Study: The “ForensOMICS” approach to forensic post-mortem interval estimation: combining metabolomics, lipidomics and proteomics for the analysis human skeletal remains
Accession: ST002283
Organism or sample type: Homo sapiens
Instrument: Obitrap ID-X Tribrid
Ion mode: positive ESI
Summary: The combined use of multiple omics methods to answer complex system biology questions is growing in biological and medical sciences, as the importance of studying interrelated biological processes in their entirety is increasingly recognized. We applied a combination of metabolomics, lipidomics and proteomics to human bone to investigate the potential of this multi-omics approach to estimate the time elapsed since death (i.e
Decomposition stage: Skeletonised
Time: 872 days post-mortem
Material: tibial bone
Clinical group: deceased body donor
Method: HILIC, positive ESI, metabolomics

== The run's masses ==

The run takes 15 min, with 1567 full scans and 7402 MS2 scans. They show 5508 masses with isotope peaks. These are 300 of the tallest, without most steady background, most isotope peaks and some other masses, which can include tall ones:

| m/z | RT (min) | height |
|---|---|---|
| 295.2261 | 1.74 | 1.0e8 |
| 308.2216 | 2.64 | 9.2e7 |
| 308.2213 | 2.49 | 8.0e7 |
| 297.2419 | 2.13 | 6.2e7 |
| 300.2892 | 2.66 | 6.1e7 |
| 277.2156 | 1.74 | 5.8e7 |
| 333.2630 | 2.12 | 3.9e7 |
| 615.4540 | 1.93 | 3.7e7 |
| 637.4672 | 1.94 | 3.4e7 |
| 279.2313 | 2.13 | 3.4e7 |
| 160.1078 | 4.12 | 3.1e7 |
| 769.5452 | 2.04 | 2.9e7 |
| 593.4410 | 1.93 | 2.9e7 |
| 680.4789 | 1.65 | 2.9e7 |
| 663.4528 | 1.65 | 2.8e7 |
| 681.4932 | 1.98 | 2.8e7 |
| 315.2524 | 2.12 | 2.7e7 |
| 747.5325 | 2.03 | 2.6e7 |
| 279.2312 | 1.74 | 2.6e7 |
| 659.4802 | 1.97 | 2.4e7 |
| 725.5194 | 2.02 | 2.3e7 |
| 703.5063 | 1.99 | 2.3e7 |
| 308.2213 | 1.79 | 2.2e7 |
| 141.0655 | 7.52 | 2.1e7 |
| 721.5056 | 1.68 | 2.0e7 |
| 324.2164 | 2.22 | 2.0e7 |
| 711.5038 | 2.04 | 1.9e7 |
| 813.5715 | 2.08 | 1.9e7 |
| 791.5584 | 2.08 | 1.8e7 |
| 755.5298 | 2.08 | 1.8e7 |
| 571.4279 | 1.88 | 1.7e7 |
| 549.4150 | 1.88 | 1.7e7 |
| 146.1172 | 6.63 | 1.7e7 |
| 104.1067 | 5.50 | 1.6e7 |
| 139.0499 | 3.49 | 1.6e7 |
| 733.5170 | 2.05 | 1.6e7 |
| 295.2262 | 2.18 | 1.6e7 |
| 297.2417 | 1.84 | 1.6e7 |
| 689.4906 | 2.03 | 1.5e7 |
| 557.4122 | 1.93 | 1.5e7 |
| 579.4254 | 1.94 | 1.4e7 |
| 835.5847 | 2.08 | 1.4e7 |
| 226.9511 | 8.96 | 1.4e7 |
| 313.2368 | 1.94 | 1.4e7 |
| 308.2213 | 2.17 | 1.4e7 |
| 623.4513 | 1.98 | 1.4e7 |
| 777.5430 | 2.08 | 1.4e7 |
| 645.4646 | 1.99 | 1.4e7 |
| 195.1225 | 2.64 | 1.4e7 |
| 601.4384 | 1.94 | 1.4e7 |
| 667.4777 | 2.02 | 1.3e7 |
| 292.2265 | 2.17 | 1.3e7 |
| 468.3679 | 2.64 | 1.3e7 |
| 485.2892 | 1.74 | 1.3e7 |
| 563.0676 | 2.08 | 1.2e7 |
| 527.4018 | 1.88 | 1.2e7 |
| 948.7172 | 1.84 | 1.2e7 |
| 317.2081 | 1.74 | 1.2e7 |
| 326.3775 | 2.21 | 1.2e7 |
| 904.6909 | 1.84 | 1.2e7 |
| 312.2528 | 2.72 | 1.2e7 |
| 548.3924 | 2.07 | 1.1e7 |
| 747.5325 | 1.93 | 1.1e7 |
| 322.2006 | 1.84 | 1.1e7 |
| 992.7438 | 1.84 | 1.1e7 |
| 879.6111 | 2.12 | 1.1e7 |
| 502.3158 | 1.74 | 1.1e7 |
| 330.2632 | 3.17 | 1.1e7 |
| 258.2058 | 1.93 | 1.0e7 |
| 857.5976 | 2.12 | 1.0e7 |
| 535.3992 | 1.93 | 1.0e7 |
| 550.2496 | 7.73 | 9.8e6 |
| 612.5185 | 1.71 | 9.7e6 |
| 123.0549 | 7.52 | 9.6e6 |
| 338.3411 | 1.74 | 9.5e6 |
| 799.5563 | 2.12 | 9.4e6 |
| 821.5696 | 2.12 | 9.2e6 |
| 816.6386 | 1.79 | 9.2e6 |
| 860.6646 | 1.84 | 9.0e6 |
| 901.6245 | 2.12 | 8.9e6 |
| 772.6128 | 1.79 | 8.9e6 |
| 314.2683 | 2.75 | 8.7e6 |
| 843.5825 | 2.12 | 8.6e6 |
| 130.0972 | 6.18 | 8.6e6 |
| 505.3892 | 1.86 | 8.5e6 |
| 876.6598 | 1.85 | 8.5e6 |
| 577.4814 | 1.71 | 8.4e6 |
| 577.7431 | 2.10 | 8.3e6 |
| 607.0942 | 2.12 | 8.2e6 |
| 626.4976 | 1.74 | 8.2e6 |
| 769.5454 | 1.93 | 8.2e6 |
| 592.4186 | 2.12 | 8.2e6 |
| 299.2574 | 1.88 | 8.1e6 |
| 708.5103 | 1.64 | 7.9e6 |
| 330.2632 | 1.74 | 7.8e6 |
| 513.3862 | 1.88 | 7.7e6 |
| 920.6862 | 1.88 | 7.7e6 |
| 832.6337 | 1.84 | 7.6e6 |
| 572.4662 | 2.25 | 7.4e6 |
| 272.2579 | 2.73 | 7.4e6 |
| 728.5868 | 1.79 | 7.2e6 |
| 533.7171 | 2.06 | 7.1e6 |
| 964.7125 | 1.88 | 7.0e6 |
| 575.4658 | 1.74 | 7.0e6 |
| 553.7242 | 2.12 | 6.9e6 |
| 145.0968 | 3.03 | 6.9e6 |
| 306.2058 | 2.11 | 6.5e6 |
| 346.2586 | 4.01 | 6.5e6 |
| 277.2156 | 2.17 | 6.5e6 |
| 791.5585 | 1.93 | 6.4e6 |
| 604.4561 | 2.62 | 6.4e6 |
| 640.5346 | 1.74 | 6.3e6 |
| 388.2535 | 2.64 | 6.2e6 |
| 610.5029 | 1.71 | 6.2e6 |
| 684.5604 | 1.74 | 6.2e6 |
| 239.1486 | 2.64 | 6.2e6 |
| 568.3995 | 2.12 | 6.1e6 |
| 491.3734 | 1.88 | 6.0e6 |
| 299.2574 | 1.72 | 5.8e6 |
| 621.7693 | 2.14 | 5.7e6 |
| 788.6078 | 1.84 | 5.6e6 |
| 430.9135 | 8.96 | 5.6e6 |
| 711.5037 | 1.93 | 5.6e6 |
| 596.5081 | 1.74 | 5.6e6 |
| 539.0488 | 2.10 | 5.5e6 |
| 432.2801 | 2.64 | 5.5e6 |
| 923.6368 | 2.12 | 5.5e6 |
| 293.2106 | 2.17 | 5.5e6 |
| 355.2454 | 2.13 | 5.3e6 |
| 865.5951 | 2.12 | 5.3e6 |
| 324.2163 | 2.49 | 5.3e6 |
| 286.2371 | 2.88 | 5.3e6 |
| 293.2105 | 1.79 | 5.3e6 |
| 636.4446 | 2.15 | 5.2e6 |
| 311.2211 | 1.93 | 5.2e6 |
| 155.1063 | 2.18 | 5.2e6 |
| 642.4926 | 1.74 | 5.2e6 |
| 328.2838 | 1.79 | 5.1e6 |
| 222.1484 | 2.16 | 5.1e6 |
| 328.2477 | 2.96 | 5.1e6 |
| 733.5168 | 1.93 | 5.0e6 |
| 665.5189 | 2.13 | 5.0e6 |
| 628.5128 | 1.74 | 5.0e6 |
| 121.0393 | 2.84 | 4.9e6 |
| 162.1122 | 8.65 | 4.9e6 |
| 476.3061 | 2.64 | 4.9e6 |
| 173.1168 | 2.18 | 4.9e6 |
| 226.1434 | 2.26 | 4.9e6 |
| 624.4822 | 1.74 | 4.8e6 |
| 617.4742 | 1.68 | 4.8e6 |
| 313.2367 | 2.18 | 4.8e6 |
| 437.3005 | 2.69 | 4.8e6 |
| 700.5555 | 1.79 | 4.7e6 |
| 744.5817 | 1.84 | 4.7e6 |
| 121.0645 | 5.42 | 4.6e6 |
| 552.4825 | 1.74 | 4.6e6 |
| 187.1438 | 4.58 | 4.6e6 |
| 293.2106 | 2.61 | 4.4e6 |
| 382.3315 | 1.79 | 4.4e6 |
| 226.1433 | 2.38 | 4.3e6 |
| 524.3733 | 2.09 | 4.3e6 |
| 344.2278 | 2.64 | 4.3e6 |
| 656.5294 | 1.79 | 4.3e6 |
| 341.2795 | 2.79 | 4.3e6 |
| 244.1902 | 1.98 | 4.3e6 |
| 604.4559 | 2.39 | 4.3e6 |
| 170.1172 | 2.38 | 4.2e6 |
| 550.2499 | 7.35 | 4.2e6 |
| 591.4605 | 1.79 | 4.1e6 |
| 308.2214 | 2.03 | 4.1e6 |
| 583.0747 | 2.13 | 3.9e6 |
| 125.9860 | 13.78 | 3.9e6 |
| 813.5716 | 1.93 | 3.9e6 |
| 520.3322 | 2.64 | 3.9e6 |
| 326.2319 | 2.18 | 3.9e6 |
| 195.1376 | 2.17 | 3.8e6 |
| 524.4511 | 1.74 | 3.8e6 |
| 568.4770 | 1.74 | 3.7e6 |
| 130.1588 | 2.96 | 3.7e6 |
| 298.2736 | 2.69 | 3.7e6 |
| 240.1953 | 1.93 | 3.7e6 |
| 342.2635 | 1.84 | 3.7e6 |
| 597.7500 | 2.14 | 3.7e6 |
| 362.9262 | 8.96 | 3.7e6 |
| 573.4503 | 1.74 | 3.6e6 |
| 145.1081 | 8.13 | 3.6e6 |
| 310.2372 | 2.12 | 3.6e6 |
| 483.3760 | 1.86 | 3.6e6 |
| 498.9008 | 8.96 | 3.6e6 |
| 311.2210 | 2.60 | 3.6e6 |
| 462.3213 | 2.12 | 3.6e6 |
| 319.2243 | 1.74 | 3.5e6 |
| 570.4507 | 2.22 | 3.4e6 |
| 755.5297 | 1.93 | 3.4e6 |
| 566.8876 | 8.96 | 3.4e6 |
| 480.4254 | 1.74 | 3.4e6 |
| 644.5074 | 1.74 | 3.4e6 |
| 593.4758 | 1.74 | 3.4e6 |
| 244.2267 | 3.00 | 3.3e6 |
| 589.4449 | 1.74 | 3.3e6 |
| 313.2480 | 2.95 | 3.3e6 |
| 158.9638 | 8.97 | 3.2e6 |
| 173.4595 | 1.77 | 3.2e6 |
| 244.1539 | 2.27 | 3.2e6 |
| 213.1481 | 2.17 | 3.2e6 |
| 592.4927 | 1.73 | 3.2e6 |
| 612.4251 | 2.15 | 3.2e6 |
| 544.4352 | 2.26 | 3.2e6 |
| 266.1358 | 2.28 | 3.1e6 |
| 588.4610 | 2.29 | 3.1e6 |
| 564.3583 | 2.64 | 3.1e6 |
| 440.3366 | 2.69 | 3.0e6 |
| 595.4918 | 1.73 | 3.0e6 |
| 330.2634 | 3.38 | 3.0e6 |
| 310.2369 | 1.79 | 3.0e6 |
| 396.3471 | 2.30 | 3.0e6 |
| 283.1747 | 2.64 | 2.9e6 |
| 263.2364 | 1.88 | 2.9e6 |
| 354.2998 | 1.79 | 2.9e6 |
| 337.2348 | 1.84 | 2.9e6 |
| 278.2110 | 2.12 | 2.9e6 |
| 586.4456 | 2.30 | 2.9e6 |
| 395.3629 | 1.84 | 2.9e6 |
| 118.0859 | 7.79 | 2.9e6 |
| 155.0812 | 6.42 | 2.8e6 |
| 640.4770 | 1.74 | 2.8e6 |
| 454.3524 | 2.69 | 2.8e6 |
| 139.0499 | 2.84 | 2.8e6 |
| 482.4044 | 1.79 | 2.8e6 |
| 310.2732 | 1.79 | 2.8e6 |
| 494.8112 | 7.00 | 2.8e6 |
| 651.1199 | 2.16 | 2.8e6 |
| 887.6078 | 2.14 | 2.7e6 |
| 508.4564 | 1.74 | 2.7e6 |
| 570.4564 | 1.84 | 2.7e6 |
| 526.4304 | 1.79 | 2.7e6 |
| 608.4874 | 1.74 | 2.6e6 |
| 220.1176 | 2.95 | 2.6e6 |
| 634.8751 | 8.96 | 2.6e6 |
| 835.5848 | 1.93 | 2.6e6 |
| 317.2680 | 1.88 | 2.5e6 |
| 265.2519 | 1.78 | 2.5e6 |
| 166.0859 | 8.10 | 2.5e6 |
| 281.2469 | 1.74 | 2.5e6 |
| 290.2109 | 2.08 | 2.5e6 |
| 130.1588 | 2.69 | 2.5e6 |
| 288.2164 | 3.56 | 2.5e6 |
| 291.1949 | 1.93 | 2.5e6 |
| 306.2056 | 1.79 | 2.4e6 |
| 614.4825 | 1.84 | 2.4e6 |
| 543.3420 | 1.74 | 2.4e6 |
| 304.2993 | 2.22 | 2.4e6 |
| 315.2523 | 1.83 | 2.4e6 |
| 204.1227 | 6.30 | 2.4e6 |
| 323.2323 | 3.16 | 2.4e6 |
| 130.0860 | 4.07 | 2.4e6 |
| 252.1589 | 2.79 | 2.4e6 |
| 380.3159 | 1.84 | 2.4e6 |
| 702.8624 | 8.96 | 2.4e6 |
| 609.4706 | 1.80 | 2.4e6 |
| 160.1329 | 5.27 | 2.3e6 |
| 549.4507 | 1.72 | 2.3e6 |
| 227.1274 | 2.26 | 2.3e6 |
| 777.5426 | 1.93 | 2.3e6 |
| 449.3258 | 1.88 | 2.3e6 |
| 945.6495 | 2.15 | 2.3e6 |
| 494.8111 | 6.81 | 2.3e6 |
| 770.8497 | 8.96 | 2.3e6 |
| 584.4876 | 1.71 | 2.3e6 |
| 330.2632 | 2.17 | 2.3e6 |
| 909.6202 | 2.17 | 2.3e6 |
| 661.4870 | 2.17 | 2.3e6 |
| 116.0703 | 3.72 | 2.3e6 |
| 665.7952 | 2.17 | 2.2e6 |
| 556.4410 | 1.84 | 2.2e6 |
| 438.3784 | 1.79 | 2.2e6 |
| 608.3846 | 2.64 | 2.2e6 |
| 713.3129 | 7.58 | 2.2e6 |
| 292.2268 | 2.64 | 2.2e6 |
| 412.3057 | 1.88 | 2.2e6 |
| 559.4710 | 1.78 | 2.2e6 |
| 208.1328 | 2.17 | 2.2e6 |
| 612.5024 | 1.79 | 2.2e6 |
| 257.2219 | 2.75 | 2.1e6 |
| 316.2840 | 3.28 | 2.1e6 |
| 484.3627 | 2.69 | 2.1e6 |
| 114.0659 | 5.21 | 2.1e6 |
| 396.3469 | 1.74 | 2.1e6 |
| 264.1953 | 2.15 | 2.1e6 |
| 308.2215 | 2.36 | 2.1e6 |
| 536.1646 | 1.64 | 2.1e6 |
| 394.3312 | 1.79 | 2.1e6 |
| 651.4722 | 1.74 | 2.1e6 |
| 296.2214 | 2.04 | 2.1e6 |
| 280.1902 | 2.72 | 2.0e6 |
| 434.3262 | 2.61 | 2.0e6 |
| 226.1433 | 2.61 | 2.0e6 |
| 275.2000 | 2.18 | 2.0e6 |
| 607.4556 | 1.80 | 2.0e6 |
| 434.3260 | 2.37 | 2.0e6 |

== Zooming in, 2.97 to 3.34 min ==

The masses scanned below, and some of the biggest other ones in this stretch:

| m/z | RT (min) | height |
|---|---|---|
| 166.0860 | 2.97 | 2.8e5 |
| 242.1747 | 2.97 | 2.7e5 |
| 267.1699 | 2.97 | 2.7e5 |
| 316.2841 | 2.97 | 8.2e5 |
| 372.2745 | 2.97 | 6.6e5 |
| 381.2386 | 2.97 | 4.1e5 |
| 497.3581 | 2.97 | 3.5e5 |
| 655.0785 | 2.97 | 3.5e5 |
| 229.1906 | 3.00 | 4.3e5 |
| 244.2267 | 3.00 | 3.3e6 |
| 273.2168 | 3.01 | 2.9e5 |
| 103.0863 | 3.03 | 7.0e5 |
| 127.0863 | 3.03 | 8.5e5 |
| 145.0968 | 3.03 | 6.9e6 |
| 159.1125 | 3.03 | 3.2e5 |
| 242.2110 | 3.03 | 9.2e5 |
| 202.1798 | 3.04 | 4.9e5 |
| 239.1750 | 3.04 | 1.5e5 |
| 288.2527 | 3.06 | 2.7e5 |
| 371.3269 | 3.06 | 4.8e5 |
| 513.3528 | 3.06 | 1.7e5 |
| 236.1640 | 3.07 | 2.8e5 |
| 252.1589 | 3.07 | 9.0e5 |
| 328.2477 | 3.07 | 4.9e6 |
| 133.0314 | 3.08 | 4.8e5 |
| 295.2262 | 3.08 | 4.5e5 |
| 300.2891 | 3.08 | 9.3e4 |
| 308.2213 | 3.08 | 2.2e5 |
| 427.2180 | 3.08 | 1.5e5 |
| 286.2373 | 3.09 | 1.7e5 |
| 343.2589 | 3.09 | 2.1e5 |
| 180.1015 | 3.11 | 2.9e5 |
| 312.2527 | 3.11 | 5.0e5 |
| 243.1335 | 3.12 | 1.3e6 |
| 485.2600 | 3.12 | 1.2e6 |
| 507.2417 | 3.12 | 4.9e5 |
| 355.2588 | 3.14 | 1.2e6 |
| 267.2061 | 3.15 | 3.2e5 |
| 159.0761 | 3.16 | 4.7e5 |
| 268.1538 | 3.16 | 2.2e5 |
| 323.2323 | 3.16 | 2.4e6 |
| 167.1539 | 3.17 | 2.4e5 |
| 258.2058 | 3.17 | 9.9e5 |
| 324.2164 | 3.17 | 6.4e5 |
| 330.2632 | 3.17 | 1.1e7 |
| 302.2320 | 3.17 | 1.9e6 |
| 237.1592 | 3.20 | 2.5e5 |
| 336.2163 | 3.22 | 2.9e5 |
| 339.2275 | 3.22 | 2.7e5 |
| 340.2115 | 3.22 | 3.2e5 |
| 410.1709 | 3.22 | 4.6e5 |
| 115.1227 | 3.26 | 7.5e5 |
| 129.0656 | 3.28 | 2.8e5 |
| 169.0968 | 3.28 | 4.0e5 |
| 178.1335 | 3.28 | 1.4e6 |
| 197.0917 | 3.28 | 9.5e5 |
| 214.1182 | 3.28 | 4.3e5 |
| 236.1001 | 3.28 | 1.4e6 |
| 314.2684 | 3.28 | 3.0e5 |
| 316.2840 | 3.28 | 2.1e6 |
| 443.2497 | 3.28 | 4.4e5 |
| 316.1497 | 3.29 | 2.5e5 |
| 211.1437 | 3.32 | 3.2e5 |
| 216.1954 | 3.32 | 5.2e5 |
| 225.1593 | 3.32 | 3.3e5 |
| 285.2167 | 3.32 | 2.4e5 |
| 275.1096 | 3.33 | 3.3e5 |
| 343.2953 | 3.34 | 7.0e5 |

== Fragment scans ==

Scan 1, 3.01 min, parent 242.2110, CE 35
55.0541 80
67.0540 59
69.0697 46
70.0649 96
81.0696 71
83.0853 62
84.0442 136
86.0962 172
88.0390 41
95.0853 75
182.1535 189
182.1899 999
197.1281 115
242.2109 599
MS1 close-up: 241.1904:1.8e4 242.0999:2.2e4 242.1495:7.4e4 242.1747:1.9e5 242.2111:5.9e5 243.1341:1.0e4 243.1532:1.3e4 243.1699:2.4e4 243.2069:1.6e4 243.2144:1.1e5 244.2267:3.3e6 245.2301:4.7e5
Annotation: Ion formula C14H28NO2+; adduct and structure open. Estimated probability 0.99.
Peak formulas, by exact mass: 55.0541 C4H7+ | 67.0540 C5H7+ | 69.0697 C5H9+ | 70.0649 C4H8N+ | 81.0696 C6H9+ | 83.0853 C6H11+ | 84.0442 C4H6NO+ | 86.0962 C5H12N+ | 88.0390 C3H6NO2+ | 95.0853 C7H11+ | 182.1535 C11H20NO+ (loss of C3H8O) | 182.1899 C12H24N+ (loss of C2H4O2) | 242.2109 C14H28NO2+ (precursor)

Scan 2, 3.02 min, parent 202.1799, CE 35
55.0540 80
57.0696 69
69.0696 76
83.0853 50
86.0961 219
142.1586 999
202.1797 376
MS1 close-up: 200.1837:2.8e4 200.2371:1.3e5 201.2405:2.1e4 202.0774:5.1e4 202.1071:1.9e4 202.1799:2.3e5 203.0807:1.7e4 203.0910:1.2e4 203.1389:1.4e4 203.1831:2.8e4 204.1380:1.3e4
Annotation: Likely formula C11H23NO2 ([M+H]+, ion C11H24NO2+). Estimated probability 0.98.
Peak formulas, by exact mass: 55.0540 C4H7+ | 57.0696 C4H9+ | 69.0696 C5H9+ | 83.0853 C6H11+ | 86.0961 C5H12N+ | 142.1586 C9H20N+ (loss of C2H4O2) | 202.1797 C11H24NO2+ (precursor)

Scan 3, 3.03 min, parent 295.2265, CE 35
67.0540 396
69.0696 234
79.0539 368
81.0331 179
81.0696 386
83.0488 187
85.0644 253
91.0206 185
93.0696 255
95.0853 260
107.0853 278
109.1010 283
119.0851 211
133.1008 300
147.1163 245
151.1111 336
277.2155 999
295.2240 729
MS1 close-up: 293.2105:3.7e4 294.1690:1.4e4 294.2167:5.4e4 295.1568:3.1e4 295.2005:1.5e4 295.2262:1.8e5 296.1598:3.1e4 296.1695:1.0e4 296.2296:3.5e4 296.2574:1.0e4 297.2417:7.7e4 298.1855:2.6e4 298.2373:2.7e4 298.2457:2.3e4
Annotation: Tentative: FA 18:3;O (C18H30O3, [M+H]+). Compound class: fatty acid.
Peak formulas, by exact mass: 67.0540 C5H7+ | 69.0696 C5H9+ | 79.0539 C6H7+ | 81.0331 C5H5O+ | 81.0696 C6H9+ | 83.0488 C5H7O+ | 93.0696 C7H9+ | 95.0853 C7H11+ | 107.0853 C8H11+ | 109.1010 C8H13+ | 119.0851 C9H11+ | 133.1008 C10H13+ | 147.1163 C11H15+ | 151.1111 C10H15O+ | 277.2155 C18H29O2+ (loss of H2O) | 295.2240 C18H31O3+ (precursor)

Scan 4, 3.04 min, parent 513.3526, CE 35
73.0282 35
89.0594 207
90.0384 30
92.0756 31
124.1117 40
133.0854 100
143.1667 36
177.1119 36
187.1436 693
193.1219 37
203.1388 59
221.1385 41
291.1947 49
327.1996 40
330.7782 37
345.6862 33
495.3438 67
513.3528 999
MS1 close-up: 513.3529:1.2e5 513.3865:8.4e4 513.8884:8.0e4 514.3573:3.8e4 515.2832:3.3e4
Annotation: No confident formula. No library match. The spectrum may be mixed.

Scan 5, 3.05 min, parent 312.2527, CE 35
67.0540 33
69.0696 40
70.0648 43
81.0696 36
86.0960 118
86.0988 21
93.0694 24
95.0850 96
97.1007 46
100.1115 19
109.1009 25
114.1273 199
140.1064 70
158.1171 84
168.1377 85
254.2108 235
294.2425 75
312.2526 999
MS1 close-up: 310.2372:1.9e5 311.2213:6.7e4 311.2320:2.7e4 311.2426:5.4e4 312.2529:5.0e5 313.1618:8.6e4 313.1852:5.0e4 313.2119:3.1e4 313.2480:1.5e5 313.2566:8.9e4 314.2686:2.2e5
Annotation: Ion formula C18H34NO3+; adduct and structure open. Estimated probability 0.99.
Peak formulas, by exact mass: 67.0540 C5H7+ | 69.0696 C5H9+ | 70.0648 C4H8N+ | 81.0696 C6H9+ | 86.0960 C5H12N+ | 93.0694 C7H9+ | 95.0850 C7H11+ | 97.1007 C7H13+ | 100.1115 C6H14N+ | 109.1009 C8H13+ | 114.1273 C7H16N+ | 140.1064 C8H14NO+ | 158.1171 C8H16NO2+ | 168.1377 C10H18NO+ | 254.2108 C15H28NO2+ (loss of C3H6O) | 294.2425 C18H32NO2+ (loss of H2O) | 312.2526 C18H34NO3+ (precursor)

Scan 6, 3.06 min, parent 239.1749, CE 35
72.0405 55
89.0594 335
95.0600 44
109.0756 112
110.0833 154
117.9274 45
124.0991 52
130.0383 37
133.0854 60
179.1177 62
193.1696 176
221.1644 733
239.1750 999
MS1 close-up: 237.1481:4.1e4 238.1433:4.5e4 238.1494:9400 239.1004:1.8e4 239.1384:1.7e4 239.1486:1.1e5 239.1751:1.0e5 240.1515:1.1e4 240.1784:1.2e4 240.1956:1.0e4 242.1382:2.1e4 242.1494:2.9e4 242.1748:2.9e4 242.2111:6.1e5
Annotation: Likely formula C13H22N2O2 ([M+H]+, ion C13H23N2O2+). Estimated probability 0.86. The spectrum may be mixed.
Chance of each structure for C13H22N2O2 [M+H]+: 10-(1H-imidazol-5-yl)decanoic acid, O=C(O)CCCCCCCCCc1cnc[nH]1: 28% | 9-(1-methylimidazol-2-yl)nonanoic acid, Cn1ccnc1CCCCCCCCC(=O)O: 8% | not listed: 64%
Peak formulas, by exact mass: 95.0600 C5H7N2+ | 109.0756 C6H9N2+ | 179.1177 C10H15N2O+ (loss of C3H8O) | 193.1696 C12H21N2+ (loss of CH2O2) | 221.1644 C13H21N2O+ (loss of H2O) | 239.1750 C13H23N2O2+ (precursor)

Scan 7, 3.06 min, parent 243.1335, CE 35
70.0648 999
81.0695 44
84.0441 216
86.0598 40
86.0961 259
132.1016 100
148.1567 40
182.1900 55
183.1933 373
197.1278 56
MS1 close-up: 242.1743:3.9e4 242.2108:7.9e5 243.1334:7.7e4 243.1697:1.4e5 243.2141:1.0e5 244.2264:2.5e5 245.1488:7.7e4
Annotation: Likely formula C11H18N2O4 ([M+H]+, ion C11H19N2O4+). Estimated probability 0.85. Class: Carboxylic acids and derivatives. The spectrum may be mixed.
Peak formulas, by exact mass: 70.0648 C4H8N+ | 81.0695 C6H9+ | 84.0441 C4H6NO+ | 86.0598 C4H8NO+ | 86.0961 C5H12N+ | 132.1016 C6H14NO2+ | 197.1278 C10H17N2O2+ (loss of CH2O2)

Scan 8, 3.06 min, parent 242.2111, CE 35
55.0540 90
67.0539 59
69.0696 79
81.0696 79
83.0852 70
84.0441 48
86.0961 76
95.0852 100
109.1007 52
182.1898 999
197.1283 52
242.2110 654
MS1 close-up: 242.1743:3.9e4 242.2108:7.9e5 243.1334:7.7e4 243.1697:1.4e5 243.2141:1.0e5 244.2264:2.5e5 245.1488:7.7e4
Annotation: Level 3: related to the [M+H]+ ion of Imagabalin, CCCC(C)CC(N)CC(=O)O, with +C5H8 (+68.0626 Da). Ion C14H28NO2+, neutral C14H27NO2. The scaffold is a hypothesis.
Peak formulas, by exact mass: 55.0540 C4H7+ | 67.0539 C5H7+ | 69.0696 C5H9+ | 81.0696 C6H9+ | 95.0852 C7H11+ | 182.1898 C12H24N+ (loss of C2H4O2) | 242.2110 C14H28NO2+ (precursor)

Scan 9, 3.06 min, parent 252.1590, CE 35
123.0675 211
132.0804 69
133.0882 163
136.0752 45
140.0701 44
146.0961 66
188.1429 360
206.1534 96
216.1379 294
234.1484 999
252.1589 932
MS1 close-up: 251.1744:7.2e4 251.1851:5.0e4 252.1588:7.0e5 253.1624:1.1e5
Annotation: Likely formula C14H21NO3 ([M+H]+, ion C14H22NO3+). Estimated probability 0.98.
Peak formulas, by exact mass: 123.0675 C7H9NO+• | 132.0804 C9H10N+ | 136.0752 C8H10NO+ | 140.0701 C7H10NO2+ | 146.0961 C10H12N+ | 188.1429 C13H18N+ (loss of CH2O2 + H2O) | 206.1534 C13H20NO+ (loss of CH2O2) | 216.1379 C14H18NO+ (loss of 2 H2O) | 234.1484 C14H20NO2+ (loss of H2O) | 252.1589 C14H22NO3+ (precursor)

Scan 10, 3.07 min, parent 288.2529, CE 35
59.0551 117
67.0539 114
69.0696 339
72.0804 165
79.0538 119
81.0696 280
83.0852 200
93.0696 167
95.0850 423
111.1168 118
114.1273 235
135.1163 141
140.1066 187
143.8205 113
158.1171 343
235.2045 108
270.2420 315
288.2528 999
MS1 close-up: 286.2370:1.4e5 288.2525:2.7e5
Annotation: Ion formula C16H34NO3+; adduct and structure open. Estimated probability 0.98. Class: Fatty Acyls.
Peak formulas, by exact mass: 67.0539 C5H7+ | 69.0696 C5H9+ | 72.0804 C4H10N+ | 79.0538 C6H7+ | 81.0696 C6H9+ | 83.0852 C6H11+ | 93.0696 C7H9+ | 95.0850 C7H11+ | 111.1168 C8H15+ | 114.1273 C7H16N+ | 135.1163 C10H15+ | 140.1066 C8H14NO+ | 158.1171 C8H16NO2+ | 235.2045 C16H27O+ (loss of 2 H2O + NH3) | 270.2420 C16H32NO2+ (loss of H2O) | 288.2528 C16H34NO3+ (precursor)

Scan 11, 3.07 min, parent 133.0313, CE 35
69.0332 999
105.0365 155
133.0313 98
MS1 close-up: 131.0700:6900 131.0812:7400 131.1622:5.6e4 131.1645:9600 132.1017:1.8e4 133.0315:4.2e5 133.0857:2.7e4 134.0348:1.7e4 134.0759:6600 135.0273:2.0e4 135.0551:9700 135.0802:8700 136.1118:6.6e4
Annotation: Best ion formula, uncertain: C5H9O2S+. Estimated probability 0.81.
Chance of each structure for C5H8O2S [M+H]+: methylsulfanyl 2-methylprop-2-enoate, C=C(C)C(=O)OSC: 21% | not listed: 79%
Peak formulas, by exact mass: 69.0332 C4H5O+ (loss of CH4OS) | 105.0365 C4H9OS+ (loss of CO) | 133.0313 C5H9O2S+ (precursor)

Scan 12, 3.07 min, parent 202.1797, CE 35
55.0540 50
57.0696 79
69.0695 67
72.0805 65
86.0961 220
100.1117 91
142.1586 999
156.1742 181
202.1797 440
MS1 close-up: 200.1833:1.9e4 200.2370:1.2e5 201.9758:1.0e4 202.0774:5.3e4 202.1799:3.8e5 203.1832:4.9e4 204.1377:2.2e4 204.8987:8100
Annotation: Likely formula C11H23NO2 ([M+H]+, ion C11H24NO2+). Estimated probability 0.96.
Peak formulas, by exact mass: 55.0540 C4H7+ | 57.0696 C4H9+ | 69.0695 C5H9+ | 72.0805 C4H10N+ | 86.0961 C5H12N+ | 100.1117 C6H14N+ | 142.1586 C9H20N+ (loss of C2H4O2) | 156.1742 C10H22N+ (loss of CH2O2) | 202.1797 C11H24NO2+ (precursor)

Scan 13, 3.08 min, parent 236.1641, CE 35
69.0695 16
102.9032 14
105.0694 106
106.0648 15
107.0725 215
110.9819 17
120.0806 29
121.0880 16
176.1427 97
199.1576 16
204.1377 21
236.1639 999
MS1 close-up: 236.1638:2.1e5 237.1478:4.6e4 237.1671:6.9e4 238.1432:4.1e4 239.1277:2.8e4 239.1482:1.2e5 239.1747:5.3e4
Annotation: Likely formula C14H21NO2 ([M+H]+, ion C14H22NO2+). Estimated probability 0.86.
Peak formulas, by exact mass: 69.0695 C5H9+ | 105.0694 C8H9+ | 106.0648 C7H8N+ | 107.0725 C7H9N+• | 120.0806 C8H10N+ | 176.1427 C12H18N+ (loss of C2H4O2) | 204.1377 C13H18NO+ (loss of CH4O) | 236.1639 C14H22NO2+ (precursor)

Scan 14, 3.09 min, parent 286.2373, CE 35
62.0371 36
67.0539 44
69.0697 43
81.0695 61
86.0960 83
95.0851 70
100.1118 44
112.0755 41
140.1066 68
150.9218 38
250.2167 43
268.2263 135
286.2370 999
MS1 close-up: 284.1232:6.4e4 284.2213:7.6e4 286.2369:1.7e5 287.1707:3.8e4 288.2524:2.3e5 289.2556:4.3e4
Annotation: Ion formula C16H32NO3+; adduct and structure open. Estimated probability 0.97.
Peak formulas, by exact mass: 67.0539 C5H7+ | 69.0697 C5H9+ | 81.0695 C6H9+ | 86.0960 C5H12N+ | 95.0851 C7H11+ | 100.1118 C6H14N+ | 112.0755 C6H10NO+ | 140.1066 C8H14NO+ | 268.2263 C16H30NO2+ (loss of H2O) | 286.2370 C16H32NO3+ (precursor)

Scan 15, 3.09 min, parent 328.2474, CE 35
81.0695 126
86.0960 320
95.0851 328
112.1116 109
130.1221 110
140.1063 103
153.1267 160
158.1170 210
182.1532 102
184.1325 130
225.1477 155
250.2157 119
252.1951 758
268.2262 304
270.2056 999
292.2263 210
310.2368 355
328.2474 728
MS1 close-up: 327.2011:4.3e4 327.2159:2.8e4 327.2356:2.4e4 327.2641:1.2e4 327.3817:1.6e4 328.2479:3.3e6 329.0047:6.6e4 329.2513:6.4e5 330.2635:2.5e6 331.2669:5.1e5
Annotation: Ion formula C18H34NO4+; adduct and structure open. Estimated probability 0.99.
Peak formulas, by exact mass: 81.0695 C6H9+ | 86.0960 C5H12N+ | 95.0851 C7H11+ | 112.1116 C7H14N+ | 130.1221 C7H16NO+ | 140.1063 C8H14NO+ | 153.1267 C10H17O+ | 158.1170 C8H16NO2+ | 182.1532 C11H20NO+ | 184.1325 C10H18NO2+ | 225.1477 C13H21O3+ | 250.2157 C16H28NO+ (loss of C2H6O3) | 252.1951 C15H26NO2+ (loss of C3H8O2) | 268.2262 C16H30NO2+ (loss of C2H4O2) | 270.2056 C15H28NO3+ (loss of C3H6O) | 292.2263 C18H30NO2+ (loss of 2 H2O) | 310.2368 C18H32NO3+ (loss of H2O) | 328.2474 C18H34NO4+ (precursor)

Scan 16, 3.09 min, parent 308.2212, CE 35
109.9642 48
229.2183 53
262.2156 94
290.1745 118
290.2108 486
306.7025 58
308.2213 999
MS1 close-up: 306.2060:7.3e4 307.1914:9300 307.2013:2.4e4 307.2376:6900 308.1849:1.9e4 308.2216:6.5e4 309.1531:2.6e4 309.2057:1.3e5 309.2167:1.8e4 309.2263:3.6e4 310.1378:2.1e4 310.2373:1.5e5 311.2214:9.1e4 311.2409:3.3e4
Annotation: Neutral losses: H2O to 290.2108, CH2O2 to 262.2156. No confident formula. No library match.

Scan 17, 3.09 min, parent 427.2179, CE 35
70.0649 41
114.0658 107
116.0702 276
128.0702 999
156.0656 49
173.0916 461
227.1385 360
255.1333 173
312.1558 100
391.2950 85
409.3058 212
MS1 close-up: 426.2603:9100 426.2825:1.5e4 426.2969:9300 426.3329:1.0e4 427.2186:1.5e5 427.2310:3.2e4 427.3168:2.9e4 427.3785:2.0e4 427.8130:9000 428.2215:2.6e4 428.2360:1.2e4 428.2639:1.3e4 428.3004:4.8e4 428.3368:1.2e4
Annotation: Best ion formula, uncertain: C19H31N4O7+. Estimated probability 0.57.
Peak formulas, by exact mass: 70.0649 C4H8N+ | 114.0658 C4H8N3O+ | 116.0702 C5H10NO2+ | 128.0702 C6H10NO2+ | 156.0656 C7H10NO3+ | 173.0916 C7H13N2O3+ | 227.1385 C11H19N2O3+ | 255.1333 C12H19N2O4+ | 312.1558 C16H24O6+•

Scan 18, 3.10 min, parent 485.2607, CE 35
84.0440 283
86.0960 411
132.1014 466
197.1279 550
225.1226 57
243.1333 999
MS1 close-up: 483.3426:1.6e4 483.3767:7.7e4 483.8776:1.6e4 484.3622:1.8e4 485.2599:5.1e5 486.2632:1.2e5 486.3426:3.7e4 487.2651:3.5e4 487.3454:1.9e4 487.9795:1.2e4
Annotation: Appears at about the same time as scan 7, and together they fit one molecule, C11H18N2O4, as [M+H]+ there and [2M+H]+ here. The ion is then C22H37N4O8+.
Peak formulas, by exact mass: 84.0440 C4H6NO+ | 86.0960 C5H12N+ | 132.1014 C6H14NO2+ | 197.1279 C10H17N2O2+ | 225.1226 C11H17N2O3+ | 243.1333 C11H19N2O4+

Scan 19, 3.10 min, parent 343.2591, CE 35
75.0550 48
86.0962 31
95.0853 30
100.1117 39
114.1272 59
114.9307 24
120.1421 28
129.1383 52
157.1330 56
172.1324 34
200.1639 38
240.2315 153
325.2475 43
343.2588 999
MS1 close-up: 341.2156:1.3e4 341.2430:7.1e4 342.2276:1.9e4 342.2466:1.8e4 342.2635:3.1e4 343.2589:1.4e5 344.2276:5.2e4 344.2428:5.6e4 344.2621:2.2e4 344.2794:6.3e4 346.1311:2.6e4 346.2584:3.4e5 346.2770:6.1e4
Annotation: Best ion formula, uncertain: C18H35N2O4+. Another ion of the same compound would help confirm this. Estimated probability 0.63.
Peak formulas, by exact mass: 75.0550 C2H7N2O+ | 86.0962 C5H12N+ | 95.0853 C7H11+ | 100.1117 C6H14N+ | 114.1272 C7H16N+ | 129.1383 C7H17N2+ | 157.1330 C8H17N2O+ | 172.1324 C9H18NO2+ | 200.1639 C11H22NO2+ | 240.2315 C15H30NO+ | 325.2475 C18H33N2O3+ (loss of H2O) | 343.2588 C18H35N2O4+ (precursor)

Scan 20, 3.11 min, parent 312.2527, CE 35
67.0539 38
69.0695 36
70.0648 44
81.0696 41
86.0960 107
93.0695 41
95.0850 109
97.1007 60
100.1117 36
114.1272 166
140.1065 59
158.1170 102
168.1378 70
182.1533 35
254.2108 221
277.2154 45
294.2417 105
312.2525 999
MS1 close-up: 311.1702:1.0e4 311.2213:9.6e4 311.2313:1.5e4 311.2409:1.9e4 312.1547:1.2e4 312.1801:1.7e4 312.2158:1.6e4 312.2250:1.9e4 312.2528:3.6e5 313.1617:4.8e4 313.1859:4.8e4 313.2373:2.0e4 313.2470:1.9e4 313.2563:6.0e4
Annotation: Ion formula C18H34NO3+; adduct and structure open. Estimated probability 0.99.
Peak formulas, by exact mass: 67.0539 C5H7+ | 69.0695 C5H9+ | 70.0648 C4H8N+ | 81.0696 C6H9+ | 86.0960 C5H12N+ | 93.0695 C7H9+ | 95.0850 C7H11+ | 97.1007 C7H13+ | 100.1117 C6H14N+ | 114.1272 C7H16N+ | 140.1065 C8H14NO+ | 158.1170 C8H16NO2+ | 168.1378 C10H18NO+ | 182.1533 C11H20NO+ | 254.2108 C15H28NO2+ (loss of C3H6O) | 277.2154 C18H29O2+ (loss of H2O + NH3) | 294.2417 C18H32NO2+ (loss of H2O) | 312.2525 C18H34NO3+ (precursor)

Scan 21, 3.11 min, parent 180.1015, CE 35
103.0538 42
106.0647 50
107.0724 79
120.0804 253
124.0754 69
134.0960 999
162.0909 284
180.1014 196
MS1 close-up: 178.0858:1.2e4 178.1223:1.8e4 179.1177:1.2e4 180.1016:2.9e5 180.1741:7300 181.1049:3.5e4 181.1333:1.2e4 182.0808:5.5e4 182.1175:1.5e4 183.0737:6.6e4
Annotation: Likely formula C10H13NO2 ([M+H]+, ion C10H14NO2+). Estimated probability 0.91.
Chance of each structure for C10H13NO2 [M+H]+: N-Methylphenylalanine, CNC(Cc1ccccc1)C(=O)O: 6% | fusaric acid, CCCCc1ccc(C(=O)O)nc1: 4% | not listed: 90%
Peak formulas, by exact mass: 103.0538 C8H7+ (loss of C2H7NO2) | 106.0647 C7H8N+ (loss of C3H6O2) | 120.0804 C8H10N+ (loss of C2H4O2) | 124.0754 C7H10NO+ (loss of C3H4O) | 134.0960 C9H12N+ (loss of CH2O2) | 162.0909 C10H12NO+ (loss of H2O) | 180.1014 C10H14NO2+ (precursor)

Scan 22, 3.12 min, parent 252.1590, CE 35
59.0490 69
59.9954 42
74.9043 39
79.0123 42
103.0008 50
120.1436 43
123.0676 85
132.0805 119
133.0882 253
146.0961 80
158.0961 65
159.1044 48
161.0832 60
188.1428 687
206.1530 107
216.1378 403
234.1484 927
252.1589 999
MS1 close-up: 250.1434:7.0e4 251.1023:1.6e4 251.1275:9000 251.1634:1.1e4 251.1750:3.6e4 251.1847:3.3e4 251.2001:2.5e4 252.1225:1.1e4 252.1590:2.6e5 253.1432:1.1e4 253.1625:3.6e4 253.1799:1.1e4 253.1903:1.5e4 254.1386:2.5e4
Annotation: Likely formula C14H21NO3 ([M+H]+, ion C14H22NO3+). Estimated probability 0.98.
Peak formulas, by exact mass: 59.0490 C3H7O+ | 132.0805 C9H10N+ | 146.0961 C10H12N+ | 158.0961 C11H12N+ | 188.1428 C13H18N+ (loss of CH2O2 + H2O) | 206.1530 C13H20NO+ (loss of CH2O2) | 216.1378 C14H18NO+ (loss of 2 H2O) | 234.1484 C14H20NO2+ (loss of H2O) | 252.1589 C14H22NO3+ (precursor)

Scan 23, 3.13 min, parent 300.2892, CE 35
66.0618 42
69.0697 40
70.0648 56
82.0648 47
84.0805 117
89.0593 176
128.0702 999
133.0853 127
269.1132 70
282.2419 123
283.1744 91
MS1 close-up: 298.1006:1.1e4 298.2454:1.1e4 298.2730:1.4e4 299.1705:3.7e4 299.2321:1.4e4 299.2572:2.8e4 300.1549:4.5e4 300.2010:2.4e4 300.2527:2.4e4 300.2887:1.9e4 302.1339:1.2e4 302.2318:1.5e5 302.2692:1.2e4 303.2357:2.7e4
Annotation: Ion formula C18H38NO2+; adduct and structure open. The spectrum may be mixed.

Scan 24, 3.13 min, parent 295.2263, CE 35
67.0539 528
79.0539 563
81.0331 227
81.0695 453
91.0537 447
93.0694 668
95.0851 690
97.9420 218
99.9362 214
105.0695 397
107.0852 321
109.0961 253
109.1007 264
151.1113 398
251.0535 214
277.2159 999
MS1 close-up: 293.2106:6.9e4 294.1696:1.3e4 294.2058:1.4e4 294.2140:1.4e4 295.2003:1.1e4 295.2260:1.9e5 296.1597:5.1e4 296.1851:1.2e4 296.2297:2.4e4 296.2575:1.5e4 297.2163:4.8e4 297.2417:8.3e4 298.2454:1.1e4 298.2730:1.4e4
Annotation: Ion formula C18H31O3+; adduct and structure open. Estimated probability 1.00.
Peak formulas, by exact mass: 67.0539 C5H7+ | 79.0539 C6H7+ | 81.0331 C5H5O+ | 81.0695 C6H9+ | 91.0537 C7H7+ | 93.0694 C7H9+ | 95.0851 C7H11+ | 105.0695 C8H9+ | 107.0852 C8H11+ | 109.1007 C8H13+ | 151.1113 C10H15O+ | 277.2159 C18H29O2+ (loss of H2O)

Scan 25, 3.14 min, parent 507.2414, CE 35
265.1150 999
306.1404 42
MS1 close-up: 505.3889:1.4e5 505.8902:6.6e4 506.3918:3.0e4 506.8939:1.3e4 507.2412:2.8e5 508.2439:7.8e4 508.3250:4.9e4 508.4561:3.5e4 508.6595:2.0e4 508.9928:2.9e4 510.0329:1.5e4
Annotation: Appears at about the same time as scan 7, and the two masses fit one molecule, C11H18N2O4, as [M+H]+ there and [2M+Na]+ here. The ion is then C22H36N4NaO8+.
Peak formulas, by exact mass: 265.1150 C11H18N2NaO4+ | 306.1404 C13H21N3NaO4+

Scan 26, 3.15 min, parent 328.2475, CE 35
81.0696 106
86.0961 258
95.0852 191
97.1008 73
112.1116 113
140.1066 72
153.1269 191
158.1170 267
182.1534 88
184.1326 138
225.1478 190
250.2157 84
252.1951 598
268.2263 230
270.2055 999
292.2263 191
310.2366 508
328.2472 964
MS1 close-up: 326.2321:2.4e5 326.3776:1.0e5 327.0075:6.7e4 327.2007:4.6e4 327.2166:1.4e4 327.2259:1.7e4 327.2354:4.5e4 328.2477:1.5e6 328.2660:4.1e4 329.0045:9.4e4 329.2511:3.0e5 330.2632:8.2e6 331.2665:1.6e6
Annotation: Ion formula C18H34NO4+; adduct and structure open. Estimated probability 0.99.
Peak formulas, by exact mass: 81.0696 C6H9+ | 86.0961 C5H12N+ | 95.0852 C7H11+ | 97.1008 C7H13+ | 112.1116 C7H14N+ | 140.1066 C8H14NO+ | 153.1269 C10H17O+ | 158.1170 C8H16NO2+ | 182.1534 C11H20NO+ | 184.1326 C10H18NO2+ | 225.1478 C13H21O3+ | 250.2157 C16H28NO+ (loss of C2H6O3) | 252.1951 C15H26NO2+ (loss of C3H8O2) | 268.2263 C16H30NO2+ (loss of C2H4O2) | 270.2055 C15H28NO3+ (loss of C3H6O) | 292.2263 C18H30NO2+ (loss of 2 H2O) | 310.2366 C18H32NO3+ (loss of H2O) | 328.2472 C18H34NO4+ (precursor)

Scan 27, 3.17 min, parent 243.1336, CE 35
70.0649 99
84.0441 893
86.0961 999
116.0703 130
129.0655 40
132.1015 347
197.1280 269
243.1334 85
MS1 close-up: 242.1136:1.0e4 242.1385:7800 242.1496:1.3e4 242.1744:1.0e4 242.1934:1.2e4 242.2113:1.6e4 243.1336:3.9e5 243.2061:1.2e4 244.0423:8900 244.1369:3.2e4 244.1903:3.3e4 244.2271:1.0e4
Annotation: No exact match. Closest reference: Pyroglutamylvaline, CC(C)C(NC(=O)C1CCC(=O)N1)C(=O)O ([M+H]+ 229.1183), shifted by +14.0157 (+CH2). So [M+H]+ of C11H18N2O4. Probably one more CH2 (methylated form or homolog); the site is not known. The formula is firmer than the structure.
Peak formulas, by exact mass: 70.0649 C4H8N+ | 84.0441 C4H6NO+ | 86.0961 C5H12N+ | 116.0703 C5H10NO2+ | 129.0655 C5H9N2O2+ | 132.1015 C6H14NO2+ | 197.1280 C10H17N2O2+ (loss of CH2O2) | 243.1334 C11H19N2O4+ (precursor)

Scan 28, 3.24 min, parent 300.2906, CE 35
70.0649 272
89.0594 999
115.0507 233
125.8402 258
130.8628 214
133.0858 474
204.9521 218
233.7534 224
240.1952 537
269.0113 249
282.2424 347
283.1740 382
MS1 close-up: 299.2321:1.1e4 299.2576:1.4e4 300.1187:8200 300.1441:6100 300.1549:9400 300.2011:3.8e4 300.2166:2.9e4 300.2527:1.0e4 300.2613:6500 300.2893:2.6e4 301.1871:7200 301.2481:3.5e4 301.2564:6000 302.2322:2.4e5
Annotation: No confident formula. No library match. The spectrum may be mixed.

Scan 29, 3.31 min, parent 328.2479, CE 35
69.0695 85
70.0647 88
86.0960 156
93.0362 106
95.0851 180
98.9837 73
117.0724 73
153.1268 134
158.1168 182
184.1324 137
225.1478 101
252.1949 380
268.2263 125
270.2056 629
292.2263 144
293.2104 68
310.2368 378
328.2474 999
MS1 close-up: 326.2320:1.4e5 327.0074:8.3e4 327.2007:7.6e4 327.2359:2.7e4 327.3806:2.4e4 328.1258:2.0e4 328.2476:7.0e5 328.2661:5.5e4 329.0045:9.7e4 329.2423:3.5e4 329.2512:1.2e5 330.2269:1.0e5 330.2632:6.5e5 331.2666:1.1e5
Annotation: Ion formula C18H34NO4+; adduct and structure open. Estimated probability 0.99.
Peak formulas, by exact mass: 69.0695 C5H9+ | 70.0647 C4H8N+ | 86.0960 C5H12N+ | 95.0851 C7H11+ | 153.1268 C10H17O+ | 158.1168 C8H16NO2+ | 184.1324 C10H18NO2+ | 225.1478 C13H21O3+ | 252.1949 C15H26NO2+ (loss of C3H8O2) | 268.2263 C16H30NO2+ (loss of C2H4O2) | 270.2056 C15H28NO3+ (loss of C3H6O) | 292.2263 C18H30NO2+ (loss of 2 H2O) | 293.2104 C18H29O3+ (loss of H2O + NH3) | 310.2368 C18H32NO3+ (loss of H2O) | 328.2474 C18H34NO4+ (precursor)

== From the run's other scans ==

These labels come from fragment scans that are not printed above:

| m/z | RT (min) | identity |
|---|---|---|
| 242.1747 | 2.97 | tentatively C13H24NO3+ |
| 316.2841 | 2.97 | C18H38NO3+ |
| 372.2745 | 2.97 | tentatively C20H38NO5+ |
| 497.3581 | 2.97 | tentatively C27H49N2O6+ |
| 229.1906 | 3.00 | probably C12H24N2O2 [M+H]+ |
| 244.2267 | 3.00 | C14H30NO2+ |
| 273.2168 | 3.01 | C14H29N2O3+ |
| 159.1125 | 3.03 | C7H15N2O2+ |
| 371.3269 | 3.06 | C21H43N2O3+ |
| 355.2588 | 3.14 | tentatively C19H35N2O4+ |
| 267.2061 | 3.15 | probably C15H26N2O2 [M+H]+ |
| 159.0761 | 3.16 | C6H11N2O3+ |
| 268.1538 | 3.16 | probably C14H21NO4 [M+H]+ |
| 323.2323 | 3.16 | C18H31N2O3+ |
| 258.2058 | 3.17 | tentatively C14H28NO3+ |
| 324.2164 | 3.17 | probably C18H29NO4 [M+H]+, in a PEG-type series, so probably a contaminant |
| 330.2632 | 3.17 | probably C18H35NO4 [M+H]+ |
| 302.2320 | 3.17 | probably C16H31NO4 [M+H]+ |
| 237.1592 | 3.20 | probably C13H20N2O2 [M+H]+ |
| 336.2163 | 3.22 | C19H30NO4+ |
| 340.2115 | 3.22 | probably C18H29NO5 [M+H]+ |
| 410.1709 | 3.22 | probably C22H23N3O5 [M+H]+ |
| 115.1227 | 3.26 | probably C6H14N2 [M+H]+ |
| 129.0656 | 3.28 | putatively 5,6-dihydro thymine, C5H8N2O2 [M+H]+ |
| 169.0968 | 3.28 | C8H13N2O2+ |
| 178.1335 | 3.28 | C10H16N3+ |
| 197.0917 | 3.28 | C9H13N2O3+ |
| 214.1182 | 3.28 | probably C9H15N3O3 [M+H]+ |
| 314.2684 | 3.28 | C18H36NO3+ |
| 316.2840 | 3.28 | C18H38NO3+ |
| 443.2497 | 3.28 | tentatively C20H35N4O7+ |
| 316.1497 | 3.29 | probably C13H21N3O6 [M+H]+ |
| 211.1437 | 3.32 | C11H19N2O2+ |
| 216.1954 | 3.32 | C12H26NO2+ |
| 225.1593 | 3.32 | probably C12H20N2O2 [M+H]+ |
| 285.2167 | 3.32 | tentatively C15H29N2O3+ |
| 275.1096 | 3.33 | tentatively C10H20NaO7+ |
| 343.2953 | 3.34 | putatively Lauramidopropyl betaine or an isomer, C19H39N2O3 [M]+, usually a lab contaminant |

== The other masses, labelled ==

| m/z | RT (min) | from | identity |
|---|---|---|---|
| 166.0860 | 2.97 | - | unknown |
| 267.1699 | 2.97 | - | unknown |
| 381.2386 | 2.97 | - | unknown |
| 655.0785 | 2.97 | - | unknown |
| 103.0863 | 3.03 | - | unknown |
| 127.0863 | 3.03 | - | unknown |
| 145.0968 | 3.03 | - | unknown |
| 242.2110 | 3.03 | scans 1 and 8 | probably C14H27NO2 [M+H]+ |
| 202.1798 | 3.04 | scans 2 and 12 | probably C11H23NO2 [M+H]+ |
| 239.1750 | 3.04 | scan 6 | probably C13H22N2O2 [M+H]+ (the spectrum may be mixed) |
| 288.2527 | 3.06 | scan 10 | C16H34NO3+ |
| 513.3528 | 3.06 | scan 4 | unknown |
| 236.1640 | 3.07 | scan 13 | probably C14H21NO2 [M+H]+ |
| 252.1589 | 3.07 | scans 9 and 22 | probably C14H21NO3 [M+H]+ |
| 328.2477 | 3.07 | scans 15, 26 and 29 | C18H34NO4+ |
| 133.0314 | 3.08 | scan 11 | tentatively C5H9O2S+ |
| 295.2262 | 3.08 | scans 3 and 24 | tentatively FA 18:3;O or an isomer, C18H30O3 [M+H]+ |
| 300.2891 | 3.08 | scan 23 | probably C18H38NO2+ (the spectrum may be mixed) |
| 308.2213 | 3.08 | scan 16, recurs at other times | unknown (perhaps background, or a peak's tail) |
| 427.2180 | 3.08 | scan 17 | tentatively C19H31N4O7+ |
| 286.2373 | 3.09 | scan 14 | C16H32NO3+ |
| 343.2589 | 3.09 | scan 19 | tentatively C18H35N2O4+ |
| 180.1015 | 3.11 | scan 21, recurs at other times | probably C10H13NO2 [M+H]+ (perhaps background, or a peak's tail) |
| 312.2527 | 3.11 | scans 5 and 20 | C18H34NO3+ |
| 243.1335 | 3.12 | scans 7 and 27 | probably C11H18N2O4 [M+H]+ (the spectrum may be mixed) |
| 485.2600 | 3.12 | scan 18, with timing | probably [2M+H]+ of the molecule that gives 243.1335 (C11H18N2O4) |
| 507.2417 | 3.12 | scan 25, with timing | probably [2M+Na]+ of the molecule that gives 243.1335 (C11H18N2O4) |
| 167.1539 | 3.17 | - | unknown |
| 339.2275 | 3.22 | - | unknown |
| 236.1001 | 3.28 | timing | probably [M+Na]+ of the molecule that gives 214.1182 (C9H15N3O3) |

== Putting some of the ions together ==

- At 3.12 min, 3 masses probably come from one molecule, C11H18N2O4: 243.1335 [M+H]+, 485.2600 [2M+H]+ and 507.2417 [2M+Na]+.
- At 3.28 min, 2 masses probably come from one molecule, C9H15N3O3: 214.1182 [M+H]+ and 236.1001 [M+Na]+.